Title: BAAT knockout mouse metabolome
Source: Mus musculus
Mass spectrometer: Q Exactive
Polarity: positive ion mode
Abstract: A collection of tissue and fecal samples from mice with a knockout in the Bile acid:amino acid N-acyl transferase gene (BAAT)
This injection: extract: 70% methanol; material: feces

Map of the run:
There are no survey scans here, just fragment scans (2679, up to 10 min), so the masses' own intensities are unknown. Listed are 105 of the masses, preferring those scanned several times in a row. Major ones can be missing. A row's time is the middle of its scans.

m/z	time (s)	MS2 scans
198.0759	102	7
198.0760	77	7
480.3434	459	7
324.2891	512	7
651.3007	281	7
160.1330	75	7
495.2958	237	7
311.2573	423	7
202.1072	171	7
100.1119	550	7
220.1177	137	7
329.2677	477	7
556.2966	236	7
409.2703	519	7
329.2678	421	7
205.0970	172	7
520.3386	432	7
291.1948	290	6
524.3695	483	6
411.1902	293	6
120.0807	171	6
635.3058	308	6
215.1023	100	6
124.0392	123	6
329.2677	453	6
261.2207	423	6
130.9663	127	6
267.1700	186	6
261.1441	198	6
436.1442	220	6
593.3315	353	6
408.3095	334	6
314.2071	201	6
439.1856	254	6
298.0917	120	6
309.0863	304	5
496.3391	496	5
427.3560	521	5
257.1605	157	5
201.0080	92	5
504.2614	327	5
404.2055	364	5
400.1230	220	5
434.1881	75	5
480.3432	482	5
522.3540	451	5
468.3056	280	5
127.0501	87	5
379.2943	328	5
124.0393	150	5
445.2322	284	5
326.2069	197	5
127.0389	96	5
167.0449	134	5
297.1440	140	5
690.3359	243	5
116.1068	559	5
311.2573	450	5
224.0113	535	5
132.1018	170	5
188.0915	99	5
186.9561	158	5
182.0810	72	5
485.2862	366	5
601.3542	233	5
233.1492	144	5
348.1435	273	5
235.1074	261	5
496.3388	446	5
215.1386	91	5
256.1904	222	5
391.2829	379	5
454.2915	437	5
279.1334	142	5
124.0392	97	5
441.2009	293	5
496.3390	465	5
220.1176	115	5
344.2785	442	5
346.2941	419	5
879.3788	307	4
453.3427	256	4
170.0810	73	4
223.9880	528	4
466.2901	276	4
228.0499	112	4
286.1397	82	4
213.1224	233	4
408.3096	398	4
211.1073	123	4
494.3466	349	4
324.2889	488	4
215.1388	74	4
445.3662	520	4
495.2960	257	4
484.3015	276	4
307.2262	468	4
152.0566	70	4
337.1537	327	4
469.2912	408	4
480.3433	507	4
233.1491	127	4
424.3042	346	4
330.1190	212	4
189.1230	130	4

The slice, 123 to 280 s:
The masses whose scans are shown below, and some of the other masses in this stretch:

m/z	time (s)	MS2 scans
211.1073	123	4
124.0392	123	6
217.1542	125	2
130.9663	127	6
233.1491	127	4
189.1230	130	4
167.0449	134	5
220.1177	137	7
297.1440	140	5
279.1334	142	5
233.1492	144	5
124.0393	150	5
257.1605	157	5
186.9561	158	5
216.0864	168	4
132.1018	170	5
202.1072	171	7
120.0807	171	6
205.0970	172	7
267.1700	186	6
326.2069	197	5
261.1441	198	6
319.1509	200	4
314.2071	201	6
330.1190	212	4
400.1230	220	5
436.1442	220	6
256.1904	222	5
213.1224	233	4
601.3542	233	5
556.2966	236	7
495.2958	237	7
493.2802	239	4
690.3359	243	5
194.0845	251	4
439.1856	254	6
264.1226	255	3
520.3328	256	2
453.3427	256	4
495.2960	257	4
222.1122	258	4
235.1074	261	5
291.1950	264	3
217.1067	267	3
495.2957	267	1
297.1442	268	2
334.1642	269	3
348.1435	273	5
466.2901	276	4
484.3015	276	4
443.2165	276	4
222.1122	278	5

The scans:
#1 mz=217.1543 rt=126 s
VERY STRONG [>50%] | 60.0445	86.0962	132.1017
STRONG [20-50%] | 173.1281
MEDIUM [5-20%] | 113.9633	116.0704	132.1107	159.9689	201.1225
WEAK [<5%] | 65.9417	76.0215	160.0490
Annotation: Likely formula C10H20N2O3 ([M+H]+, ion C10H21N2O3+). Estimated probability 0.95. Likely class: Carboxylic acids and derivatives.
Peak formulas, by exact mass: 60.0445 C2H6NO+; 86.0962 C5H12N+; 116.0704 C5H10NO2+; 132.1017 C6H14NO2+; 173.1281 C8H17N2O2+; 201.1225 C9H17N2O3+

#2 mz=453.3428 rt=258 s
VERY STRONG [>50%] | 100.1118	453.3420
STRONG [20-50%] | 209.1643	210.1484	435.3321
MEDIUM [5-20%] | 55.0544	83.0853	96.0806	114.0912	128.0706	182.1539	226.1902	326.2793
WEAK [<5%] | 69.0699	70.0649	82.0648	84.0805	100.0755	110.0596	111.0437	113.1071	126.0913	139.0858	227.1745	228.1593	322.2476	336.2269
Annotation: Ion formula C24H45N4O4+; adduct and structure open. Estimated probability 0.99. Likely class: Lactams.
Peak formulas, by exact mass: 55.0544 C4H7+; 69.0699 C5H9+; 70.0649 C4H8N+; 82.0648 C5H8N+; 83.0853 C6H11+; 84.0805 C5H10N+; 96.0806 C6H10N+; 100.0755 C5H10NO+; 100.1118 C6H14N+; 110.0596 C6H8NO+; 111.0437 C6H7O2+; 113.1071 C6H13N2+; 114.0912 C6H12NO+; 126.0913 C7H12NO+; 128.0706 C6H10NO2+; 182.1539 C11H20NO+; 209.1643 C12H21N2O+; 210.1484 C12H20NO2+; 226.1902 C12H24N3O+; 228.1593 C12H22NO3+; 322.2476 C18H32N3O2+; 326.2793 C18H36N3O2+; 435.3321 C24H43N4O3+; 453.3420 precursor

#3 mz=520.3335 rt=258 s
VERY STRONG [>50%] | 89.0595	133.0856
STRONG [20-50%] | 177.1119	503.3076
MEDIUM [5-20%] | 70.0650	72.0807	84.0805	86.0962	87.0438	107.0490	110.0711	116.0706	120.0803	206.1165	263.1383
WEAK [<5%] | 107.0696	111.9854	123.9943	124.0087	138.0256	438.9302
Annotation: [M+NH4]+ of C22H46O12: undecaethylene glycol, OCCOCCOCCOCCOCCOCCOCCOCCOCCOCCOCCO. Estimated probability 0.91. Likely class: Organooxygen compounds.
Candidates for C22H46O12 [M+NH4]+, with the chance of each: undecaethylene glycol, OCCOCCOCCOCCOCCOCCOCCOCCOCCOCCOCCO: 0.91; not listed: 0.09
Peak formulas, by exact mass: 87.0438 C4H7O2+; 89.0595 C4H9O2+ from *CCOCCO; 107.0490 C7H7O+; 107.0696 C4H11O3+ from *OCCOCCO; 133.0856 C6H13O3+ from *CCOCCOCCO; 177.1119 C8H17O4+ from *CCOCCOCCOCCO; 206.1165 C12H16NO2+

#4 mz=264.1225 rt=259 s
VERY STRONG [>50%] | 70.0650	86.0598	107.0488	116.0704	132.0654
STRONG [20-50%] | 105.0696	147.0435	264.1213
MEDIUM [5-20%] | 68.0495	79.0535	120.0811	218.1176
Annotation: Ion formula C14H18NO4+; adduct and structure open. Estimated probability 1.00. Likely class: Carboxylic acids and derivatives.
Peak formulas, by exact mass: 68.0495 C4H6N+; 70.0650 C4H8N+; 79.0535 C6H7+; 86.0598 C4H8NO+; 105.0696 C8H9+; 107.0488 C7H7O+; 116.0704 C5H10NO2+; 120.0811 C8H10N+; 132.0654 C5H10NO3+; 147.0435 C9H7O2+; 218.1176 C13H16NO2+; 264.1213 precursor

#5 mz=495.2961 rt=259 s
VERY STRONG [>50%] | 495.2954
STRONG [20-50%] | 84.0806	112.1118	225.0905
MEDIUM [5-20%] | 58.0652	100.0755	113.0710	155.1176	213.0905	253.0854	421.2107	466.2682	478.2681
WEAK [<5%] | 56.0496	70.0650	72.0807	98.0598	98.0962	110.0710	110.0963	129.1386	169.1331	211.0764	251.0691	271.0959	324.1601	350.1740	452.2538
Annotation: Likely formula C28H38N4O4 ([M+H]+, ion C28H39N4O4+). Estimated probability 0.97. Likely class: Macrolactams.
Candidates for C28H38N4O4 [M+H]+, with the chance of each: O=C1CC2NCCCNCCCCN(CCCN1)C(=O)CCc1ccc(O)c(c1)Oc1ccc2cc1 (in silico): 0.17; O=C1CC2NCCCNCCCCN(CCCN1)C(=O)C(Cc1ccc(O)cc1)c1cc2ccc1O (in silico): 0.03; not listed: 0.80
Peak formulas, by exact mass: 56.0496 C3H6N+; 58.0652 C3H8N+; 70.0650 C4H8N+; 72.0807 C4H10N+; 84.0806 C5H10N+; 98.0598 C5H8NO+; 98.0962 C6H12N+; 100.0755 C5H10NO+; 110.0710 C5H8N3+; 110.0963 C7H12N+; 112.1118 C7H14N+; 113.0710 C5H9N2O+; 129.1386 C7H17N2+; 155.1176 C8H15N2O+; 169.1331 C9H17N2O+; 213.0905 C14H13O2+; 225.0905 C15H13O2+; 251.0691 C16H11O3+; 253.0854 C16H13O3+; 271.0959 C16H15O4+; 324.1601 C20H22NO3+; 350.1740 C22H24NO3+; 421.2107 C25H29N2O4+; 452.2538 C26H34N3O4+; 466.2682 C27H36N3O4+; 478.2681 C28H36N3O4+; 495.2954 precursor

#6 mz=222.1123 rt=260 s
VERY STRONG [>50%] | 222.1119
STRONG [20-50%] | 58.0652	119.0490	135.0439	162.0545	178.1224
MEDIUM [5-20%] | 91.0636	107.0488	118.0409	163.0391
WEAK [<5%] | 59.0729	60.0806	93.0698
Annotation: Ion formula C12H16NO3+; adduct and structure open. Estimated probability 1.00.
Peak formulas, by exact mass: 58.0652 C3H8N+; 60.0806 C3H10N+; 93.0698 C7H9+; 107.0488 C7H7O+; 118.0409 C8H6O+•; 119.0490 C8H7O+; 135.0439 C8H7O2+; 162.0545 C9H8NO2+; 163.0391 C9H7O3+; 178.1224 C11H16NO+; 222.1119 precursor

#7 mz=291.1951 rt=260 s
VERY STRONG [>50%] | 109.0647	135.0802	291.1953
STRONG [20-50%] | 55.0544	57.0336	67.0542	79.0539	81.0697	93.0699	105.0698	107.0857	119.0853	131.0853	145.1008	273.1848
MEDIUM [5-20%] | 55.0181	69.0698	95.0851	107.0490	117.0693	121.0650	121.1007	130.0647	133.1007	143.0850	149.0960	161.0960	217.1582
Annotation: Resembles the [M+H-H2O]+ spectrum of FA 18:3;O2 (m/z 293.2111); the precursor differs by -H2. Ion formula C18H27O3+. Treat the relationship as a lead only.
Peak formulas, by exact mass: 55.0181 C3H3O+; 55.0544 C4H7+; 57.0336 C3H5O+; 67.0542 C5H7+; 69.0698 C5H9+; 79.0539 C6H7+; 81.0697 C6H9+; 93.0699 C7H9+; 95.0851 C7H11+; 105.0698 C8H9+; 107.0490 C7H7O+; 107.0857 C8H11+; 109.0647 C7H9O+; 117.0693 C9H9+; 119.0853 C9H11+; 121.0650 C8H9O+; 121.1007 C9H13+; 131.0853 C10H11+; 133.1007 C10H13+; 135.0802 C9H11O+; 143.0850 C11H11+; 145.1008 C11H13+; 149.0960 C10H13O+; 161.0960 C11H13O+; 273.1848 C18H25O2+; 291.1953 precursor

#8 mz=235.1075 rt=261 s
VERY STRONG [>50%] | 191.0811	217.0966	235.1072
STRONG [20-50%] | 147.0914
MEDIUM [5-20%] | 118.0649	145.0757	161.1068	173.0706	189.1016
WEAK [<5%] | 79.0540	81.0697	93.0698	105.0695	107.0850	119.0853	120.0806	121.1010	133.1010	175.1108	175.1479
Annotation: Ion formula C12H15N2O3+; adduct and structure open. Estimated probability 1.00.
Peak formulas, by exact mass: 93.0698 C7H9+; 105.0695 C8H9+; 107.0850 C8H11+; 118.0649 C8H8N+; 119.0853 C9H11+; 120.0806 C8H10N+; 133.1010 C10H13+; 145.0757 C9H9N2+; 147.0914 C9H11N2+; 161.1068 C10H13N2+; 173.0706 C10H9N2O+; 189.1016 C11H13N2O+; 191.0811 C10H11N2O2+; 217.0966 C12H13N2O2+; 235.1072 precursor

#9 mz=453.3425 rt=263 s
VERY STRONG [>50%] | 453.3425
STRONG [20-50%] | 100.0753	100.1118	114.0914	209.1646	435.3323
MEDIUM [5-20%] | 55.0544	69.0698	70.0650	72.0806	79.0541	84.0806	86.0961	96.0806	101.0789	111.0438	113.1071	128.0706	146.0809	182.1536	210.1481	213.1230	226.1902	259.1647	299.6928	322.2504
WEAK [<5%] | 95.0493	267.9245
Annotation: Tentative composition C24H45N4O4+. Estimated probability 0.53.
Peak formulas, by exact mass: 55.0544 C4H7+; 69.0698 C5H9+; 70.0650 C4H8N+; 72.0806 C4H10N+; 79.0541 C6H7+; 84.0806 C5H10N+; 86.0961 C5H12N+; 95.0493 C6H7O+; 96.0806 C6H10N+; 100.0753 C5H10NO+; 100.1118 C6H14N+; 111.0438 C6H7O2+; 113.1071 C6H13N2+; 114.0914 C6H12NO+; 128.0706 C6H10NO2+; 146.0809 C6H12NO3+; 182.1536 C11H20NO+; 209.1646 C12H21N2O+; 210.1481 C12H20NO2+; 213.1230 C10H17N2O3+; 226.1902 C12H24N3O+; 259.1647 C12H23N2O4+; 322.2504 C20H34O3+•; 435.3323 C24H43N4O3+; 453.3425 precursor

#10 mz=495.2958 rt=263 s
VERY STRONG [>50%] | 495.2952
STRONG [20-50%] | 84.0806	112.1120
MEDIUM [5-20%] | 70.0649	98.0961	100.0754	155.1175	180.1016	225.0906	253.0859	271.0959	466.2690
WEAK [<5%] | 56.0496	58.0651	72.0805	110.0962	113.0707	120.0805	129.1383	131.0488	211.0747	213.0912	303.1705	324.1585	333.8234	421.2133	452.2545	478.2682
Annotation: Likely formula C28H38N4O4 ([M+H]+, ion C28H39N4O4+). Estimated probability 0.96. Likely class: Macrolactams.
Candidates for C28H38N4O4 [M+H]+, with the chance of each: O=C1CC2NCCCNCCCCN(CCCN1)C(=O)CCc1ccc(O)c(c1)Oc1ccc2cc1 (in silico): 0.17; O=C1CC2NCCCNCCCCN(CCCN1)C(=O)C(Cc1ccc(O)cc1)c1cc2ccc1O (in silico): 0.03; not listed: 0.80
Peak formulas, by exact mass: 56.0496 C3H6N+; 58.0651 C3H8N+; 70.0649 C4H8N+; 72.0805 C4H10N+; 84.0806 C5H10N+; 98.0961 C6H12N+; 100.0754 C5H10NO+; 110.0962 C7H12N+; 112.1120 C7H14N+; 113.0707 C5H9N2O+; 120.0805 C8H10N+; 129.1383 C7H17N2+; 131.0488 C9H7O+; 155.1175 C8H15N2O+; 180.1016 C10H14NO2+; 211.0747 C14H11O2+; 213.0912 C14H13O2+; 225.0906 C15H13O2+; 253.0859 C16H13O3+; 271.0959 C16H15O4+; 303.1705 C17H23N2O3+; 324.1585 C20H22NO3+; 452.2545 C26H34N3O4+; 466.2690 C27H36N3O4+; 478.2682 C28H36N3O4+; 495.2952 precursor

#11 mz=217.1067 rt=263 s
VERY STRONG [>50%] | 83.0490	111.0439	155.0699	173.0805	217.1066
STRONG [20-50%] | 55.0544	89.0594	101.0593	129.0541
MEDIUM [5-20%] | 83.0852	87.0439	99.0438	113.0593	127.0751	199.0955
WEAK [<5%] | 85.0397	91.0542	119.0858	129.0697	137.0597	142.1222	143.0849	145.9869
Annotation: Ion formula C10H17O5+; adduct and structure open. Estimated probability 0.90.
Peak formulas, by exact mass: 55.0544 C4H7+; 83.0490 C5H7O+; 83.0852 C6H11+; 87.0439 C4H7O2+; 89.0594 C4H9O2+; 91.0542 C7H7+; 99.0438 C5H7O2+; 101.0593 C5H9O2+; 111.0439 C6H7O2+; 113.0593 C6H9O2+; 127.0751 C7H11O2+; 129.0541 C6H9O3+; 155.0699 C8H11O3+; 173.0805 C8H13O4+; 199.0955 C10H15O4+; 217.1066 precursor

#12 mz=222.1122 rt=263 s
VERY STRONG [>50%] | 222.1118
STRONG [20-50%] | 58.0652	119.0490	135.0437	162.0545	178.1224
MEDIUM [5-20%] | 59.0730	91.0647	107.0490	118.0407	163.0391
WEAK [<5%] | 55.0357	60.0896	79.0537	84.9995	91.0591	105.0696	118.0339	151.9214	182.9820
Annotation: Ion formula C12H16NO3+; adduct and structure open. Estimated probability 1.00.
Peak formulas, by exact mass: 58.0652 C3H8N+; 79.0537 C6H7+; 105.0696 C8H9+; 107.0490 C7H7O+; 118.0407 C8H6O+•; 119.0490 C8H7O+; 135.0437 C8H7O2+; 162.0545 C9H8NO2+; 163.0391 C9H7O3+; 178.1224 C11H16NO+; 222.1118 precursor

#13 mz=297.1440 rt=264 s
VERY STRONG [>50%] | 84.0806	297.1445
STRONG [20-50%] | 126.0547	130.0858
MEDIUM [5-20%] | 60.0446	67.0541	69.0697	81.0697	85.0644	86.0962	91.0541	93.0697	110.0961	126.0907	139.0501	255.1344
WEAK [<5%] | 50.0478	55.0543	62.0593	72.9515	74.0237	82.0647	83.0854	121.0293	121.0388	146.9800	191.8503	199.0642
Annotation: Likely formula C14H20N2O5 ([M+H]+, ion C14H21N2O5+). Estimated probability 0.91. Likely class: Carboxylic acids and derivatives.
Candidates for C14H20N2O5 [M+H]+, with the chance of each: CC(=O)NC(CCCCn1cc(O)c(=O)cc1C)C(=O)O (in silico): 0.10; CC(=O)NC(CCCCn1ccc(=O)c(O)c1C)C(=O)O (in silico): 0.07; not listed: 0.83
Peak formulas, by exact mass: 55.0543 C4H7+; 60.0446 C2H6NO+; 62.0593 C2H8NO+; 67.0541 C5H7+; 69.0697 C5H9+; 74.0237 C2H4NO2+; 81.0697 C6H9+; 82.0647 C5H8N+; 83.0854 C6H11+; 84.0806 C5H10N+; 85.0644 C5H9O+; 86.0962 C5H12N+; 91.0541 C7H7+; 93.0697 C7H9+; 110.0961 C7H12N+; 121.0388 C6H5N2O+; 126.0547 C6H8NO2+; 126.0907 C7H12NO+; 130.0858 C6H12NO2+; 139.0501 C6H7N2O2+; 255.1344 C12H19N2O4+; 297.1445 precursor

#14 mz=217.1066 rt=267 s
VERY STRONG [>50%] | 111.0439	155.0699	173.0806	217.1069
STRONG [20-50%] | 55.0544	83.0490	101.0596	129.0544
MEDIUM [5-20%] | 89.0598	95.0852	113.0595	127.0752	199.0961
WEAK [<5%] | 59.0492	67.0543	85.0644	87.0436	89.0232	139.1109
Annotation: Ion formula C10H17O5+; adduct and structure open. Estimated probability 0.90.
Peak formulas, by exact mass: 55.0544 C4H7+; 83.0490 C5H7O+; 85.0644 C5H9O+; 87.0436 C4H7O2+; 89.0598 C4H9O2+; 95.0852 C7H11+; 101.0596 C5H9O2+; 111.0439 C6H7O2+; 113.0595 C6H9O2+; 127.0752 C7H11O2+; 129.0544 C6H9O3+; 155.0699 C8H11O3+; 173.0806 C8H13O4+; 199.0961 C10H15O4+; 217.1069 precursor

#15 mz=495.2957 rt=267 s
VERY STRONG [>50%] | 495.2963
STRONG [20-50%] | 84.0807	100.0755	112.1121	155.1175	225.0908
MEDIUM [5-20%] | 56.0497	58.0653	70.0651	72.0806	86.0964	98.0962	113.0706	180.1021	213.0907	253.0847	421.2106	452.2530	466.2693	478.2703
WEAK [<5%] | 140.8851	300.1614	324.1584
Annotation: Likely formula C28H38N4O4 ([M+H]+, ion C28H39N4O4+). Estimated probability 0.95. Likely class: Macrolactams.
Candidates for C28H38N4O4 [M+H]+, with the chance of each: O=C1CC2NCCCNCCCCN(CCCN1)C(=O)CCc1ccc(O)c(c1)Oc1ccc2cc1 (in silico): 0.17; O=C1CC2NCCCNCCCCN(CCCN1)C(=O)C(Cc1ccc(O)cc1)c1cc2ccc1O (in silico): 0.03; not listed: 0.80
Peak formulas, by exact mass: 56.0497 C3H6N+; 58.0653 C3H8N+; 70.0651 C4H8N+; 72.0806 C4H10N+; 84.0807 C5H10N+; 86.0964 C5H12N+; 98.0962 C6H12N+; 100.0755 C5H10NO+; 112.1121 C7H14N+; 113.0706 C5H9N2O+; 155.1175 C8H15N2O+; 180.1021 C10H14NO2+; 213.0907 C14H13O2+; 225.0908 C15H13O2+; 253.0847 C16H13O3+; 300.1614 C21H20N2+•; 324.1584 C20H22NO3+; 421.2106 C25H29N2O4+; 452.2530 C26H34N3O4+; 466.2693 C27H36N3O4+; 478.2703 C28H36N3O4+; 495.2963 precursor

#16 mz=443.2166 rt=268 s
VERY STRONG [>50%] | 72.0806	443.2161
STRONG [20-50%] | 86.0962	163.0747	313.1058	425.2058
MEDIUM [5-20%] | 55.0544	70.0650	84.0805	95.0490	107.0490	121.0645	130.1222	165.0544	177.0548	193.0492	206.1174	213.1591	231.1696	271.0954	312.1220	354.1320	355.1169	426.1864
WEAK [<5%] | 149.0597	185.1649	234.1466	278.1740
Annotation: Ion formula C24H31N2O6+; adduct and structure open. Estimated probability 0.95.
Peak formulas, by exact mass: 55.0544 C4H7+; 70.0650 C4H8N+; 72.0806 C4H10N+; 84.0805 C5H10N+; 86.0962 C5H12N+; 95.0490 C6H7O+; 107.0490 C7H7O+; 121.0645 C8H9O+; 130.1222 C7H16NO+; 149.0597 C9H9O2+; 163.0747 C10H11O2+; 165.0544 C9H9O3+; 177.0548 C10H9O3+; 185.1649 C10H21N2O+; 193.0492 C10H9O4+; 206.1174 C12H16NO2+; 213.1591 C11H21N2O2+; 231.1696 C11H23N2O3+; 271.0954 C16H15O4+; 312.1220 C18H18NO4+; 313.1058 C18H17O5+; 354.1320 C20H20NO5+; 355.1169 C20H19O6+; 425.2058 C24H29N2O5+; 443.2161 precursor

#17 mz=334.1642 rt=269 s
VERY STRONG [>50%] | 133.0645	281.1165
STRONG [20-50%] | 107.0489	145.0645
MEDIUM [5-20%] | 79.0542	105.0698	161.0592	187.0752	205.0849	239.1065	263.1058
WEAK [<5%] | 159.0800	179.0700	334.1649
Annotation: Likely formula C18H20O5 ([M+NH4]+, ion C18H24NO5+). Estimated probability 0.99.
Peak formulas, by exact mass: 79.0542 C6H7+; 105.0698 C8H9+; 107.0489 C7H7O+; 133.0645 C9H9O+; 145.0645 C10H9O+; 159.0800 C11H11O+; 161.0592 C10H9O2+; 179.0700 C10H11O3+; 187.0752 C12H11O2+; 205.0849 C12H13O3+; 239.1065 C16H15O2+; 263.1058 C18H15O2+; 281.1165 C18H17O3+; 334.1649 precursor

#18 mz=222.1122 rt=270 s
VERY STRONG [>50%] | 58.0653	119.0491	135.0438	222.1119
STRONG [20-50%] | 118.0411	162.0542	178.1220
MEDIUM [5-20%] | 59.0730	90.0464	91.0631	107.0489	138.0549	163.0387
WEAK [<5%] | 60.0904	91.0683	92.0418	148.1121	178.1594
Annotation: Ion formula C12H16NO3+; adduct and structure open. Estimated probability 1.00.
Peak formulas, by exact mass: 58.0653 C3H8N+; 90.0464 C7H6+•; 107.0489 C7H7O+; 118.0411 C8H6O+•; 119.0491 C8H7O+; 135.0438 C8H7O2+; 138.0549 C7H8NO2+; 148.1121 C10H14N+; 162.0542 C9H8NO2+; 163.0387 C9H7O3+; 178.1220 C11H16NO+; 222.1119 precursor

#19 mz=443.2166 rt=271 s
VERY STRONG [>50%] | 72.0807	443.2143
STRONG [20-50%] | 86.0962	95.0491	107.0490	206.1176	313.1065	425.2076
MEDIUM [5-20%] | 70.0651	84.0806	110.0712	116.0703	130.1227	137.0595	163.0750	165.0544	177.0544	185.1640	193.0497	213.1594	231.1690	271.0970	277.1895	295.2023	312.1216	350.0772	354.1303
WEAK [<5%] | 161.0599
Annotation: Ion formula C24H31N2O6+; adduct and structure open. Estimated probability 0.93.
Peak formulas, by exact mass: 70.0651 C4H8N+; 72.0807 C4H10N+; 84.0806 C5H10N+; 86.0962 C5H12N+; 95.0491 C6H7O+; 107.0490 C7H7O+; 116.0703 C5H10NO2+; 130.1227 C7H16NO+; 137.0595 C8H9O2+; 161.0599 C10H9O2+; 163.0750 C10H11O2+; 165.0544 C9H9O3+; 177.0544 C10H9O3+; 185.1640 C10H21N2O+; 193.0497 C10H9O4+; 206.1176 C12H16NO2+; 213.1594 C11H21N2O2+; 231.1690 C11H23N2O3+; 271.0970 C16H15O4+; 277.1895 C16H25N2O2+; 295.2023 C16H27N2O3+; 312.1216 C18H18NO4+; 313.1065 C18H17O5+; 425.2076 C24H29N2O5+; 443.2143 precursor

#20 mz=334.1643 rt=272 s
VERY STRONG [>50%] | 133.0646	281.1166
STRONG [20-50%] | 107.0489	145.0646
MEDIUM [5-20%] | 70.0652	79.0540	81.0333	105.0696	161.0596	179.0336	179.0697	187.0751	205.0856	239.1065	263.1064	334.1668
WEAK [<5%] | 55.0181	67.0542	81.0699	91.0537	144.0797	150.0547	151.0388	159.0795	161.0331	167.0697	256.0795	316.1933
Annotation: Likely formula C18H20O5 ([M+NH4]+, ion C18H24NO5+). Estimated probability 0.97.
Peak formulas, by exact mass: 67.0542 C5H7+; 79.0540 C6H7+; 81.0333 C5H5O+; 81.0699 C6H9+; 91.0537 C7H7+; 105.0696 C8H9+; 107.0489 C7H7O+; 133.0646 C9H9O+; 145.0646 C10H9O+; 150.0547 C8H8NO2+; 151.0388 C8H7O3+; 159.0795 C11H11O+; 161.0596 C10H9O2+; 167.0697 C9H11O3+; 179.0336 C9H7O4+; 179.0697 C10H11O3+; 187.0751 C12H11O2+; 205.0856 C12H13O3+; 239.1065 C16H15O2+; 263.1064 C18H15O2+; 281.1166 C18H17O3+; 334.1668 precursor

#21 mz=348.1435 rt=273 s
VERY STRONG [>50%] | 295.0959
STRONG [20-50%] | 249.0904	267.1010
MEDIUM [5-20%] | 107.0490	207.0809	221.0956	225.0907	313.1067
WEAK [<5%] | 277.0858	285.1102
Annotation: Likely formula C18H18O6 ([M+NH4]+, ion C18H22NO6+). Estimated probability 0.99.
Candidates for C18H18O6 [M+NH4]+, with the chance of each: O=C(O)CCc1ccc(O)c(-c2cc(CCC(=O)O)ccc2O)c1: 0.09; 2,2-bis(3-hydroxyphenyl)hexanedioic acid, O=C(O)CCCC(C(=O)O)(c1cccc(O)c1)c1cccc(O)c1: 0.04; O=C(O)CCc1cccc(O)c1-c1c(O)cccc1CCC(=O)O (in silico): 0.03; not listed: 0.84
Peak formulas, by exact mass: 107.0490 C7H7O+; 207.0809 C15H11O+; 221.0956 C16H13O+; 225.0907 C15H13O2+; 249.0904 C17H13O2+; 267.1010 C17H15O3+; 277.0858 C18H13O3+; 295.0959 C18H15O4+; 313.1067 C18H17O5+

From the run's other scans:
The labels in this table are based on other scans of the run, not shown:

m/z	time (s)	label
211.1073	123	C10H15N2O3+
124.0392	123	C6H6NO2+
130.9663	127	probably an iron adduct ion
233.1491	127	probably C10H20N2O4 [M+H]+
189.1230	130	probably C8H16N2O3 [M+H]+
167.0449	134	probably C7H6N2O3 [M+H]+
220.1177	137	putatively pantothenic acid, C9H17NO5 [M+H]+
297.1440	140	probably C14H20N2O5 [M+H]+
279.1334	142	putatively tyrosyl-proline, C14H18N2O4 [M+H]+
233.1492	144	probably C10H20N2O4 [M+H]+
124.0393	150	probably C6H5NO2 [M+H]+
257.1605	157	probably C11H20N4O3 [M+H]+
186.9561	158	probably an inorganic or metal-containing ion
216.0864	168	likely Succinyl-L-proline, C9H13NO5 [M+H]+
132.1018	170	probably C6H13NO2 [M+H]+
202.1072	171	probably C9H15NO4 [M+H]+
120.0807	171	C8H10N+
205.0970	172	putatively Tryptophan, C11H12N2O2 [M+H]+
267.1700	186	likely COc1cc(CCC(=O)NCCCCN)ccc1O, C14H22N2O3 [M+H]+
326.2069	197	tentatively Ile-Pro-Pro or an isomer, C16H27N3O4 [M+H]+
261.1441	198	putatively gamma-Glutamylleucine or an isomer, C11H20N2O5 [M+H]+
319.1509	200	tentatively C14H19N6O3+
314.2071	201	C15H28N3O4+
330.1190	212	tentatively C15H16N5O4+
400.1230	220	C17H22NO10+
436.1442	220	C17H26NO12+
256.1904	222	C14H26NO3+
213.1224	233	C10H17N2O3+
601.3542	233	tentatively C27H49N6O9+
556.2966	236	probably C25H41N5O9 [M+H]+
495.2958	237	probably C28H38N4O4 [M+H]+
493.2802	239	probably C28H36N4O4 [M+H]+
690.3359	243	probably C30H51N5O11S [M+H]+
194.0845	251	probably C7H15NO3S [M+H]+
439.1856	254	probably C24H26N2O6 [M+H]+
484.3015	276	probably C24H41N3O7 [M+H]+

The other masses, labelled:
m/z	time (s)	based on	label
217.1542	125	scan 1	probably C10H20N2O3 [M+H]+
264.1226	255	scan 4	C14H18NO4+
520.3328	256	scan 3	undecaethylene glycol, C22H46O12 [M+NH4]+, usually a lab contaminant
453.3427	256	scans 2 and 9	C24H45N4O4+
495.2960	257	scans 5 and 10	probably C28H38N4O4 [M+H]+
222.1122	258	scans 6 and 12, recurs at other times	C12H16NO3+ (perhaps background, or a peak's tail)
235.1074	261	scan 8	C12H15N2O3+
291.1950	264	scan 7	C18H27O3+
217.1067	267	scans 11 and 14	C10H17O5+
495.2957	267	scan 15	probably C28H38N4O4 [M+H]+
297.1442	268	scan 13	probably C14H20N2O5 [M+H]+
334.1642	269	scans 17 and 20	probably C18H20O5 [M+NH4]+
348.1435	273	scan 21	probably C18H18O6 [M+NH4]+
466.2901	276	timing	probably [M+H-H2O]+ of the molecule that gives 484.3015 (C24H41N3O7)
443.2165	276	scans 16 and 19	C24H31N2O6+
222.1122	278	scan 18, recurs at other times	C12H16NO3+ (perhaps background, or a peak's tail)

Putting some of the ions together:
- At 276 s, 2 masses probably come from one molecule, C24H41N3O7: 484.3015 [M+H]+ and 466.2901 [M+H-H2O]+.